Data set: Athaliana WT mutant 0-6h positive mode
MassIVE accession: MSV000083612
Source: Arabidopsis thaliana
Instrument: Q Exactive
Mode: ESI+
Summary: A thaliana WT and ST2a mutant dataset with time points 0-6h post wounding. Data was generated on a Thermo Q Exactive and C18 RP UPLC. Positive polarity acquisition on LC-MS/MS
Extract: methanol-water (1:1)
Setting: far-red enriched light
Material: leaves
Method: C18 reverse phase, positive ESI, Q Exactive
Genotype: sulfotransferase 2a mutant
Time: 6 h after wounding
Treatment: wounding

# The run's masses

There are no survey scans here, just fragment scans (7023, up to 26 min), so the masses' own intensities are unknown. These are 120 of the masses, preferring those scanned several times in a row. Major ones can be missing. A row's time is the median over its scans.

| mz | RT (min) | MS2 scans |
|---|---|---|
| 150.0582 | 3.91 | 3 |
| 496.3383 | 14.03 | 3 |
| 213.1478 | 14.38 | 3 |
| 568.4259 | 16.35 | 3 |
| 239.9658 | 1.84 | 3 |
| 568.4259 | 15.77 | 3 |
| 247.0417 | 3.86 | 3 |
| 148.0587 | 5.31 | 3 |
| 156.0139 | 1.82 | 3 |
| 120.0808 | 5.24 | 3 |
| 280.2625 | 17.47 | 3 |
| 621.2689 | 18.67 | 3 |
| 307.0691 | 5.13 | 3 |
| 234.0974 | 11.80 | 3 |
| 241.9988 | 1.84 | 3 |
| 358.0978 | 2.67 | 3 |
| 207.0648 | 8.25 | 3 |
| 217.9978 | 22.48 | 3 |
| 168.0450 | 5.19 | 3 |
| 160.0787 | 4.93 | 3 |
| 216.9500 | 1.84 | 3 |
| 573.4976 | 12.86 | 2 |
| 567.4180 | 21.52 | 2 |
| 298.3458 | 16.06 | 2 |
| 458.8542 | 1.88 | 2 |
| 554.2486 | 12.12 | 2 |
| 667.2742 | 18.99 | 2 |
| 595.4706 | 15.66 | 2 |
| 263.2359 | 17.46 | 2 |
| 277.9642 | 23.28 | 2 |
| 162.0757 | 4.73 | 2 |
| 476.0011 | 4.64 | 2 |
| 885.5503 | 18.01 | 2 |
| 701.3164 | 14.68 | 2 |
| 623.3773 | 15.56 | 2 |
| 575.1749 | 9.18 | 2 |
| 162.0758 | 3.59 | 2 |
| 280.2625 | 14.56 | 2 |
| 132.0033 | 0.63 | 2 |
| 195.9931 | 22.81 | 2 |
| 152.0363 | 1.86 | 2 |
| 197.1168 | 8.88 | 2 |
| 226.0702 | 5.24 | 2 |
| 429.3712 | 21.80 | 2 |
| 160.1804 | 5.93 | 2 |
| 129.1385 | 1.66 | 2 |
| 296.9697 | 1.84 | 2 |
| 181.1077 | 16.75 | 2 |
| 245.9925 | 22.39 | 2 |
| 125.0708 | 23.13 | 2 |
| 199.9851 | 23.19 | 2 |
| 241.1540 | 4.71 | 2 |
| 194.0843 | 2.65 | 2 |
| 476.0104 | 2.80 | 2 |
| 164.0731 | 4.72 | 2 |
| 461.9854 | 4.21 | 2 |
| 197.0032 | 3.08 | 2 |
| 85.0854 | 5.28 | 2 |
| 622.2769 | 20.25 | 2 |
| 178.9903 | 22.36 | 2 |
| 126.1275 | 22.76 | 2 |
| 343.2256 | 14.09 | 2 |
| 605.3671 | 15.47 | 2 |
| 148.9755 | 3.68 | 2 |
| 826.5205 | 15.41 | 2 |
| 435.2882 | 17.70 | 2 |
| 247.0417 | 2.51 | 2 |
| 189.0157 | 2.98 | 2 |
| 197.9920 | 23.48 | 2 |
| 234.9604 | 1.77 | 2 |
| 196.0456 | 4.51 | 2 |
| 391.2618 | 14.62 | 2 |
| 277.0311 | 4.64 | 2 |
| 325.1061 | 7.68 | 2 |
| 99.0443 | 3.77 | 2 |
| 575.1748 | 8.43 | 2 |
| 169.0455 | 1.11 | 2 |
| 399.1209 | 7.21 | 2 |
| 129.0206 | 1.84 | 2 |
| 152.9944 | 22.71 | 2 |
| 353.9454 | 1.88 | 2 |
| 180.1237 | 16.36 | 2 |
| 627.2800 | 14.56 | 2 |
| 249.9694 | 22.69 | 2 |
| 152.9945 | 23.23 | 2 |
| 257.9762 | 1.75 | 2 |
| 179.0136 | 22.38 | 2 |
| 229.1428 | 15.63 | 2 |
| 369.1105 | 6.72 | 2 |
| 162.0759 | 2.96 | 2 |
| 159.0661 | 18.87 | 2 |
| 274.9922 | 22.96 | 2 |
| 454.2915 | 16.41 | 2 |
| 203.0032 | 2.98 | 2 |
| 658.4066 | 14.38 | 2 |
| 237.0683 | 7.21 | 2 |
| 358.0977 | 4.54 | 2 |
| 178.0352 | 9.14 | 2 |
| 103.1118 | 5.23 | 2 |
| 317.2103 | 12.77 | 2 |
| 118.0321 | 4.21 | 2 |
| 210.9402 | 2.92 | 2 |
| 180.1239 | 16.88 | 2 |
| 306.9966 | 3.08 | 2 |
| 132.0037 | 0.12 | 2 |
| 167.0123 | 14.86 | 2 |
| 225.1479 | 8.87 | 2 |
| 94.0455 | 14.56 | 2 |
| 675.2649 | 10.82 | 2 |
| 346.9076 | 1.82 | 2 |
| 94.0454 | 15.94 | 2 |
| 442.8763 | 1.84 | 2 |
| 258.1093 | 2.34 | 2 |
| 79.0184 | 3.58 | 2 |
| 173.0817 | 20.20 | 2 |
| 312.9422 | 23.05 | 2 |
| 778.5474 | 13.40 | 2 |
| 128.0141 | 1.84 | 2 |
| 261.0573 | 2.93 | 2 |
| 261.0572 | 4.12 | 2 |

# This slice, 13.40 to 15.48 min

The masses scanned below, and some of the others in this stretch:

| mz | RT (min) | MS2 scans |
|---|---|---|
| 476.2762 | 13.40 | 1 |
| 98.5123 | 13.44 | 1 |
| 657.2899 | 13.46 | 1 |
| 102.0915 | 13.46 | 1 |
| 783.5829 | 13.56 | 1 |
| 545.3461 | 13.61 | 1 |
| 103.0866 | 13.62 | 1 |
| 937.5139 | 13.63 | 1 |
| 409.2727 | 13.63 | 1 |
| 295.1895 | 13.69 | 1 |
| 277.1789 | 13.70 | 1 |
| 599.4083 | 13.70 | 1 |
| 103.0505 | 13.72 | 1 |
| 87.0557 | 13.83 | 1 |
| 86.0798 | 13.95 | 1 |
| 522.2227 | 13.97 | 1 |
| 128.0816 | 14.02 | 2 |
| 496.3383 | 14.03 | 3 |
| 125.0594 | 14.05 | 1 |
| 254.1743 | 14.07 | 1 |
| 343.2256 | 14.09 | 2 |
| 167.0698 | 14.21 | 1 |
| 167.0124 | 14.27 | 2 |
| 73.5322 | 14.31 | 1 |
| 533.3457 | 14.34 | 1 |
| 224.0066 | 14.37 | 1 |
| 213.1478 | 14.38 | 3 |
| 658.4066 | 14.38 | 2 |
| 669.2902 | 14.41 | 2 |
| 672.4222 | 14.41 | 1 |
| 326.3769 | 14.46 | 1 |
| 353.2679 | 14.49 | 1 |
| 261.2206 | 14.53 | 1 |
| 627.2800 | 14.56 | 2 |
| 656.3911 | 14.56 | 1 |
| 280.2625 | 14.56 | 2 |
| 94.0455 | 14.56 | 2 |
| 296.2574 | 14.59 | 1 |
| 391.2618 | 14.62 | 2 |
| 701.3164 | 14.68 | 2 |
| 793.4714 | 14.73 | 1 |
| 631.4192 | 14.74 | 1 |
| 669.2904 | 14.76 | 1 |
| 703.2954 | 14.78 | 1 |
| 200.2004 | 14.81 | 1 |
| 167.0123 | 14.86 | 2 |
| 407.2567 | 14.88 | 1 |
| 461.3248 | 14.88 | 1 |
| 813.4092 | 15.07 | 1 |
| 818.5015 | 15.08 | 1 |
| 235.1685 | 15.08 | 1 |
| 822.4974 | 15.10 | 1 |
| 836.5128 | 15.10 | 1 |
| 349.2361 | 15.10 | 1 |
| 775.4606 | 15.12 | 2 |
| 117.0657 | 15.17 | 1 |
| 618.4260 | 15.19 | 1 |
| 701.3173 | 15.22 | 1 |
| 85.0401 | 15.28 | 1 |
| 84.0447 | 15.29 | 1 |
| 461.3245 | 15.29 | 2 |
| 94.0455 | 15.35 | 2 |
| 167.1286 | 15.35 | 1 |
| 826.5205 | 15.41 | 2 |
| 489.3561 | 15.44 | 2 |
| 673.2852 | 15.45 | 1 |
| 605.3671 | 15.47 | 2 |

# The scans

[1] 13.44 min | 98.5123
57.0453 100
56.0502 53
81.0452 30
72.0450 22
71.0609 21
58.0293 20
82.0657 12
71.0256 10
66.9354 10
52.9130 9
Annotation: Unknown.

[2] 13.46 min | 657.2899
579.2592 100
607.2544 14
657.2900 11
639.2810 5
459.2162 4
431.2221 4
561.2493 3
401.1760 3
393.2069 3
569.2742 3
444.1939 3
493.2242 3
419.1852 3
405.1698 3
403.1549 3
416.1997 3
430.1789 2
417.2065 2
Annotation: Ion formula probably C36H41N4O8+.

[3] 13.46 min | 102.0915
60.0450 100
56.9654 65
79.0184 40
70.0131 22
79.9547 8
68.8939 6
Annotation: Neutral losses: C3H6 to 60.0450. Ion formula probably C5H12NO+. May be an in-source fragment. Some main peaks are unassigned, so the spectrum may be mixed.

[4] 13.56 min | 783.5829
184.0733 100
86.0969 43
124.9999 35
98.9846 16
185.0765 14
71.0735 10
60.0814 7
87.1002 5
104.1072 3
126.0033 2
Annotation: Low-mass fragments fit 86.0969 C5H12N+, 60.0814 C3H10N+.

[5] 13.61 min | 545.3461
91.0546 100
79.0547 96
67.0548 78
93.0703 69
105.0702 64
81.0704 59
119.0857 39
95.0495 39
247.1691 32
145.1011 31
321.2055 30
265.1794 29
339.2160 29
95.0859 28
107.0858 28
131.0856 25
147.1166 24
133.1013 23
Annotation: Likely formula C32H48O7 ([M+H]+, ion C32H49O7+).

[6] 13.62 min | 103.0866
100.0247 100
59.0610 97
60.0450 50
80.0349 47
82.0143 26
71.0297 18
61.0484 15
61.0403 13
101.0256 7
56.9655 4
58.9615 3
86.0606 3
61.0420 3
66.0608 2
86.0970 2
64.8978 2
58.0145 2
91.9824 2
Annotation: Neutral losses: C3H6 to 61.0403. Likely formula C4H10N2O ([M+H]+, ion C4H11N2O+). Some main peaks are unassigned, so the spectrum may be mixed.

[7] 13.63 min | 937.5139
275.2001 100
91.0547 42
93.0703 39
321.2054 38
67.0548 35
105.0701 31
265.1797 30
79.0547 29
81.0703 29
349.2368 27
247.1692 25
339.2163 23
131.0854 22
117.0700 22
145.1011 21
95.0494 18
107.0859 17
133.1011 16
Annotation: Ion formula probably C49H77O17+.
Candidates for C49H76O17 [M+H]+, with the chance of each: arabidopside C, CCC=CCC1C(=O)C=CC1CCCCCCCC(=O)OCC(COC1OC(COC2OC(CO)C(O)C(O)C2O)C(O)C(O)C1O)OC(=O)CCCCCC1C=CC(=O)C1CC=CCC, p=10%; CCC=CCC1C(=O)C=CC1CCCCCCCC(=O)OC(COC(=O)CCCCCC1C=CC(=O)C1CC=CCC)COC1OC(COC2OC(CO)C(O)C(O)C2O)C(O)C(O)C1O, p=4%; none of these, p=86%

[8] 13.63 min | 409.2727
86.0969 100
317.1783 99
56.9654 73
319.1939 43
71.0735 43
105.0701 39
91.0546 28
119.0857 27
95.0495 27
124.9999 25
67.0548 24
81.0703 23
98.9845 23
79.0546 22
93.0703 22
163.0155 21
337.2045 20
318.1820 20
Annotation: Low-mass fragments fit 119.0857 C9H11+, 105.0701 C8H9+, 95.0495 C6H7O+, 91.0546 C7H7+, 86.0969 C5H12N+. Commonly read as 91.0546 (benzyl or tropylium), though other structures fit.

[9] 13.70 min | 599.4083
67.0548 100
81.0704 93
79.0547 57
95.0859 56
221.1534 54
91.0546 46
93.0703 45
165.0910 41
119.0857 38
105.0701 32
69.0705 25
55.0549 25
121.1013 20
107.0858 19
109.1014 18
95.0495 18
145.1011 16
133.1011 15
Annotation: Ion formula C40H55O4+; adduct and structure open. Class: Prenol lipids. A better scan would help confirm this.

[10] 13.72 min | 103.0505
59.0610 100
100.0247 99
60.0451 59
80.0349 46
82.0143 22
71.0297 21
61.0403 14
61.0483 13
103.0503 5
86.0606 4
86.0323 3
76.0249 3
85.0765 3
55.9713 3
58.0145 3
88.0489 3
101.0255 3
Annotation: Neutral losses: C2H2O to 61.0403, HNCO to 60.0451, CO2 to 59.0610. Likely formula C3H6N2O2 ([M+H]+, ion C3H7N2O2+). Some main peaks are unassigned, so the spectrum may be mixed.

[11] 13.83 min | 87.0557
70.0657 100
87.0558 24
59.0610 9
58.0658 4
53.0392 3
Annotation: Low-mass fragments fit 59.0610 C2H7N2+.

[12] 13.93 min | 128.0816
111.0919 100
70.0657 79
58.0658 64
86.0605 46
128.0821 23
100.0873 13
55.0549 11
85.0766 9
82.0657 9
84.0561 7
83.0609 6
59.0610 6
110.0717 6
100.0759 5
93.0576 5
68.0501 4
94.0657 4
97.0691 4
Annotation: Neutral losses: CO to 100.0873. Ion formula probably C5H10N3O+.

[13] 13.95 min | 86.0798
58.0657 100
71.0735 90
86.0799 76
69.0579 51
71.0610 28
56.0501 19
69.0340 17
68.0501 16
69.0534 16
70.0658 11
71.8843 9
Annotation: Neutral losses: NH3 to 69.0534.

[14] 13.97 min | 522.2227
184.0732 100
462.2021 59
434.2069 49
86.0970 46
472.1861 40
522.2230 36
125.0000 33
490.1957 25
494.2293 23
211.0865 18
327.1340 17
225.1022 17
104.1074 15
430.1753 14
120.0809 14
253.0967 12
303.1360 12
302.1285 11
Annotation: Neutral losses: CO to 494.2293. Low-mass fragments fit 120.0809 C8H10N+, 104.1074 C5H14NO+, 86.0970 C5H12N+.

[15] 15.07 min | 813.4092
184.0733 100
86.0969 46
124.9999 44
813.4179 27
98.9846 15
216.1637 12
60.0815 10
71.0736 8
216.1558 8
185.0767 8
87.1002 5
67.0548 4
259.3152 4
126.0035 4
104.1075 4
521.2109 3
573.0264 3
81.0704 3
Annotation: Low-mass fragments fit 86.0969 C5H12N+, 60.0815 C3H10N+.

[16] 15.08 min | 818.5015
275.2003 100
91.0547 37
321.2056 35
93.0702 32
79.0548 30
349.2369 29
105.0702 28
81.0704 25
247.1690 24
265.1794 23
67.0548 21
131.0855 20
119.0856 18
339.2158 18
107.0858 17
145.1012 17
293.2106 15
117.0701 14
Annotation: Ion formula probably C45H72NO12+. Another ion of the same compound would help confirm this.

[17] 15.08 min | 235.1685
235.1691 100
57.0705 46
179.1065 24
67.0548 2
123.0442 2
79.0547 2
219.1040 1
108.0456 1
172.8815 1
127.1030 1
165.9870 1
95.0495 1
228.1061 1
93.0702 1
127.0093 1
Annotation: Neutral losses: C4H8 to 179.1065. Tentatively 3,5-Ditert-butyl-4-hydroxybenzaldehyde, CC(C)(C)c1cc(C=O)cc(C(C)(C)C)c1O (C15H22O2, [M+H]+).
Candidates for C15H22O2 [M+H]+, with the chance of each: 3,5-Ditert-butyl-4-hydroxybenzaldehyde, CC(C)(C)c1cc(C=O)cc(C(C)(C)C)c1O, p=60%; 3,5-Di-tert-butylsalicylaldehyde, CC(C)(C)c1cc(C=O)c(O)c(C(C)(C)C)c1, p=6%; none of these, p=34%

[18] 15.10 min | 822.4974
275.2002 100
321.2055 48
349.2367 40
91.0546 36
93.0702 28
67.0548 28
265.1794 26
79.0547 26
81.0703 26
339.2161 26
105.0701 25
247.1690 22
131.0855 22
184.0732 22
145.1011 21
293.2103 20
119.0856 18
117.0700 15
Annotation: Low-mass fragments fit 93.0702 C7H9+, 91.0546 C7H7+, 81.0703 C6H9+, 79.0547 C6H7+, 67.0548 C5H7+. Commonly read as 91.0546 (benzyl or tropylium), though other structures fit.

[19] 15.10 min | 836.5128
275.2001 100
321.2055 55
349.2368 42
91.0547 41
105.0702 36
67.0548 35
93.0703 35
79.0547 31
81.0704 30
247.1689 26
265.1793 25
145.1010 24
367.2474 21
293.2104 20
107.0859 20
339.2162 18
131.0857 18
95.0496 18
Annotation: Ion formula probably C45H74NO13+.

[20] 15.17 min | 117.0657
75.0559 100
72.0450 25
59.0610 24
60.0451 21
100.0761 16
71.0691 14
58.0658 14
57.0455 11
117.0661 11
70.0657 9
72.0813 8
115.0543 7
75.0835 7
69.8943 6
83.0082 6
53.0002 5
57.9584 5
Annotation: Neutral losses: C2H2O to 75.0559, CH3NO to 72.0450, C2H4O2 to 57.0455. Likely formula C4H8N2O2 ([M+H]+, ion C4H9N2O2+).
Candidates for C4H8N2O2 [M+H]+, with the chance of each: N-acetyl-2-aminoacetamide, CC(=O)NC(=O)CN, p=11%; N-Acetylglycinamide, CC(=O)NCC(N)=O, p=9%; none of these, p=80%

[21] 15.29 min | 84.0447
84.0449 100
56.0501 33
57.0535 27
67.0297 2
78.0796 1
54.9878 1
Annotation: Neutral losses: CO to 56.0501. Low-mass fragments fit 56.0501 C3H6N+.

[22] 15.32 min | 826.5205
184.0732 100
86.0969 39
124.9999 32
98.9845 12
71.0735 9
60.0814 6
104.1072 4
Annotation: Low-mass fragments fit 86.0969 C5H12N+, 60.0814 C3H10N+.

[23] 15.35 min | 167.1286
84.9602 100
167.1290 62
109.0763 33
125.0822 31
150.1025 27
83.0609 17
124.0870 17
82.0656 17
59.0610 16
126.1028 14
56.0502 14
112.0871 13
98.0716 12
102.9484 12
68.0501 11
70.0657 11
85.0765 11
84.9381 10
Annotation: Neutral losses: NH3 to 150.1025, C3H6 to 125.0822. Likely formula C8H14N4 ([M+H]+, ion C8H15N4+).

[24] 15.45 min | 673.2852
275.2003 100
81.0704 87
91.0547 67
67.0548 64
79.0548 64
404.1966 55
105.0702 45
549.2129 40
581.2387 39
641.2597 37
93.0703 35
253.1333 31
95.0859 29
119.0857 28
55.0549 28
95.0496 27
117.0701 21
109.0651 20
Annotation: Low-mass fragments fit 105.0702 C8H9+, 91.0547 C7H7+, 81.0704 C6H9+, 79.0548 C6H7+, 67.0548 C5H7+. Commonly read as 91.0547 (benzyl or tropylium), though other structures fit.

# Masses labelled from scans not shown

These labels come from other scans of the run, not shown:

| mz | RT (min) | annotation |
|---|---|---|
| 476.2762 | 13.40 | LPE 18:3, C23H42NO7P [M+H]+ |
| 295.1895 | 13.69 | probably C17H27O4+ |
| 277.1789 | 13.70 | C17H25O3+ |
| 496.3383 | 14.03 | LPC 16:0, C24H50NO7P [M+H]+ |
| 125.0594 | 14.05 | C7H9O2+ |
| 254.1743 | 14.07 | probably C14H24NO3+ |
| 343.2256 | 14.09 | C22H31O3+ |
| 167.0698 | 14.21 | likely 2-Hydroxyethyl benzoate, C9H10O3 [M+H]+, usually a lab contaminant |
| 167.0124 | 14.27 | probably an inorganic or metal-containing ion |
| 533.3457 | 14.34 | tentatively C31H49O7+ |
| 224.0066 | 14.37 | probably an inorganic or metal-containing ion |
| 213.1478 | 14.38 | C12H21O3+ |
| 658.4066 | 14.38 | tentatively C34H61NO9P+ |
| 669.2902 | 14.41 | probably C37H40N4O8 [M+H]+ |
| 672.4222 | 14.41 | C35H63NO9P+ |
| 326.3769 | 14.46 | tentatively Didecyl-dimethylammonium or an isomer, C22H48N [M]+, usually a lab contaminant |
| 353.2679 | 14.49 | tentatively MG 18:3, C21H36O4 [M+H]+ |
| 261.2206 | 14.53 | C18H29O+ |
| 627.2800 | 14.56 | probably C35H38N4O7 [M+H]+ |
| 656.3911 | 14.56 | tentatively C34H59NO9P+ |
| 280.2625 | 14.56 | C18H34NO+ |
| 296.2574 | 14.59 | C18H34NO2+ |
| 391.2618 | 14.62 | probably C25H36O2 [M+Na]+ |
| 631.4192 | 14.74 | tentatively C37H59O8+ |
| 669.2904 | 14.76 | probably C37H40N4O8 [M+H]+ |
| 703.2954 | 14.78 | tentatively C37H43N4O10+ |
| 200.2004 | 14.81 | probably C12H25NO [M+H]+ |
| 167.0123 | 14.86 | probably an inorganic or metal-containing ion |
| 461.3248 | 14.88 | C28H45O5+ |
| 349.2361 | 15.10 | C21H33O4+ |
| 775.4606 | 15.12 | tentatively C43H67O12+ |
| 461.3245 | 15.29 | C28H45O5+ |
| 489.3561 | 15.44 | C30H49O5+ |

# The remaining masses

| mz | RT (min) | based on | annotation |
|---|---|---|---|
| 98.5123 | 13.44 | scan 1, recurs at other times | unknown (perhaps background, or a peak's tail) |
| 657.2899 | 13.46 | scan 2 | tentatively C36H41N4O8+ |
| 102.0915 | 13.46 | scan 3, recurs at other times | tentatively C5H12NO+ (the spectrum may be mixed) (perhaps background, or a peak's tail) |
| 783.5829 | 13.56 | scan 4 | unknown |
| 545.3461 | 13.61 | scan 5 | probably C32H48O7 [M+H]+ |
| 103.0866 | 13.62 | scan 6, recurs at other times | probably C4H10N2O [M+H]+ (the spectrum may be mixed) (perhaps background, or a peak's tail) |
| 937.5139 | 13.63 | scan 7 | tentatively C49H77O17+ |
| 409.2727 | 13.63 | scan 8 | unknown |
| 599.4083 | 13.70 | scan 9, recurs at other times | probably C40H55O4+ (perhaps background, or a peak's tail) |
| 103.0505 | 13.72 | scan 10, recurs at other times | probably C3H6N2O2 [M+H]+ (the spectrum may be mixed) (perhaps background, or a peak's tail) |
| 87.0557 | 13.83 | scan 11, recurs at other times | unknown (perhaps background, or a peak's tail) |
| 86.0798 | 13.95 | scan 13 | unknown |
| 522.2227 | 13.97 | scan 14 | unknown |
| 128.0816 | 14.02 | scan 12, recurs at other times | tentatively C5H10N3O+ (perhaps background, or a peak's tail) |
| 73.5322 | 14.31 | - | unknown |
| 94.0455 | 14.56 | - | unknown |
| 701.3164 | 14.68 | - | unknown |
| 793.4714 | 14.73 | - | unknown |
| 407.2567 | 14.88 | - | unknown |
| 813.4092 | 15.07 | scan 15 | unknown |
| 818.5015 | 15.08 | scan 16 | tentatively C45H72NO12+ |
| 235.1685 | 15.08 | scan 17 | tentatively 3,5-Ditert-butyl-4-hydroxybenzaldehyde, C15H22O2 [M+H]+, usually a lab contaminant |
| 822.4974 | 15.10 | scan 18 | unknown |
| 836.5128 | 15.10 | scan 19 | tentatively C45H74NO13+ |
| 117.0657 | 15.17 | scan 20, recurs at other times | probably C4H8N2O2 [M+H]+ (perhaps background, or a peak's tail) |
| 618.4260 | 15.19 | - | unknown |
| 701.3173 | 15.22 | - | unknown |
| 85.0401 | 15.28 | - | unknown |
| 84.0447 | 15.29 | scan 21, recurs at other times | unknown (perhaps background, or a peak's tail) |
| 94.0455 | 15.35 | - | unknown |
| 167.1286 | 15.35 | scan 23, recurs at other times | probably C8H14N4 [M+H]+ (perhaps background, or a peak's tail) |
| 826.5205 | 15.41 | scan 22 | unknown |
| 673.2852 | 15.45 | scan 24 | unknown |
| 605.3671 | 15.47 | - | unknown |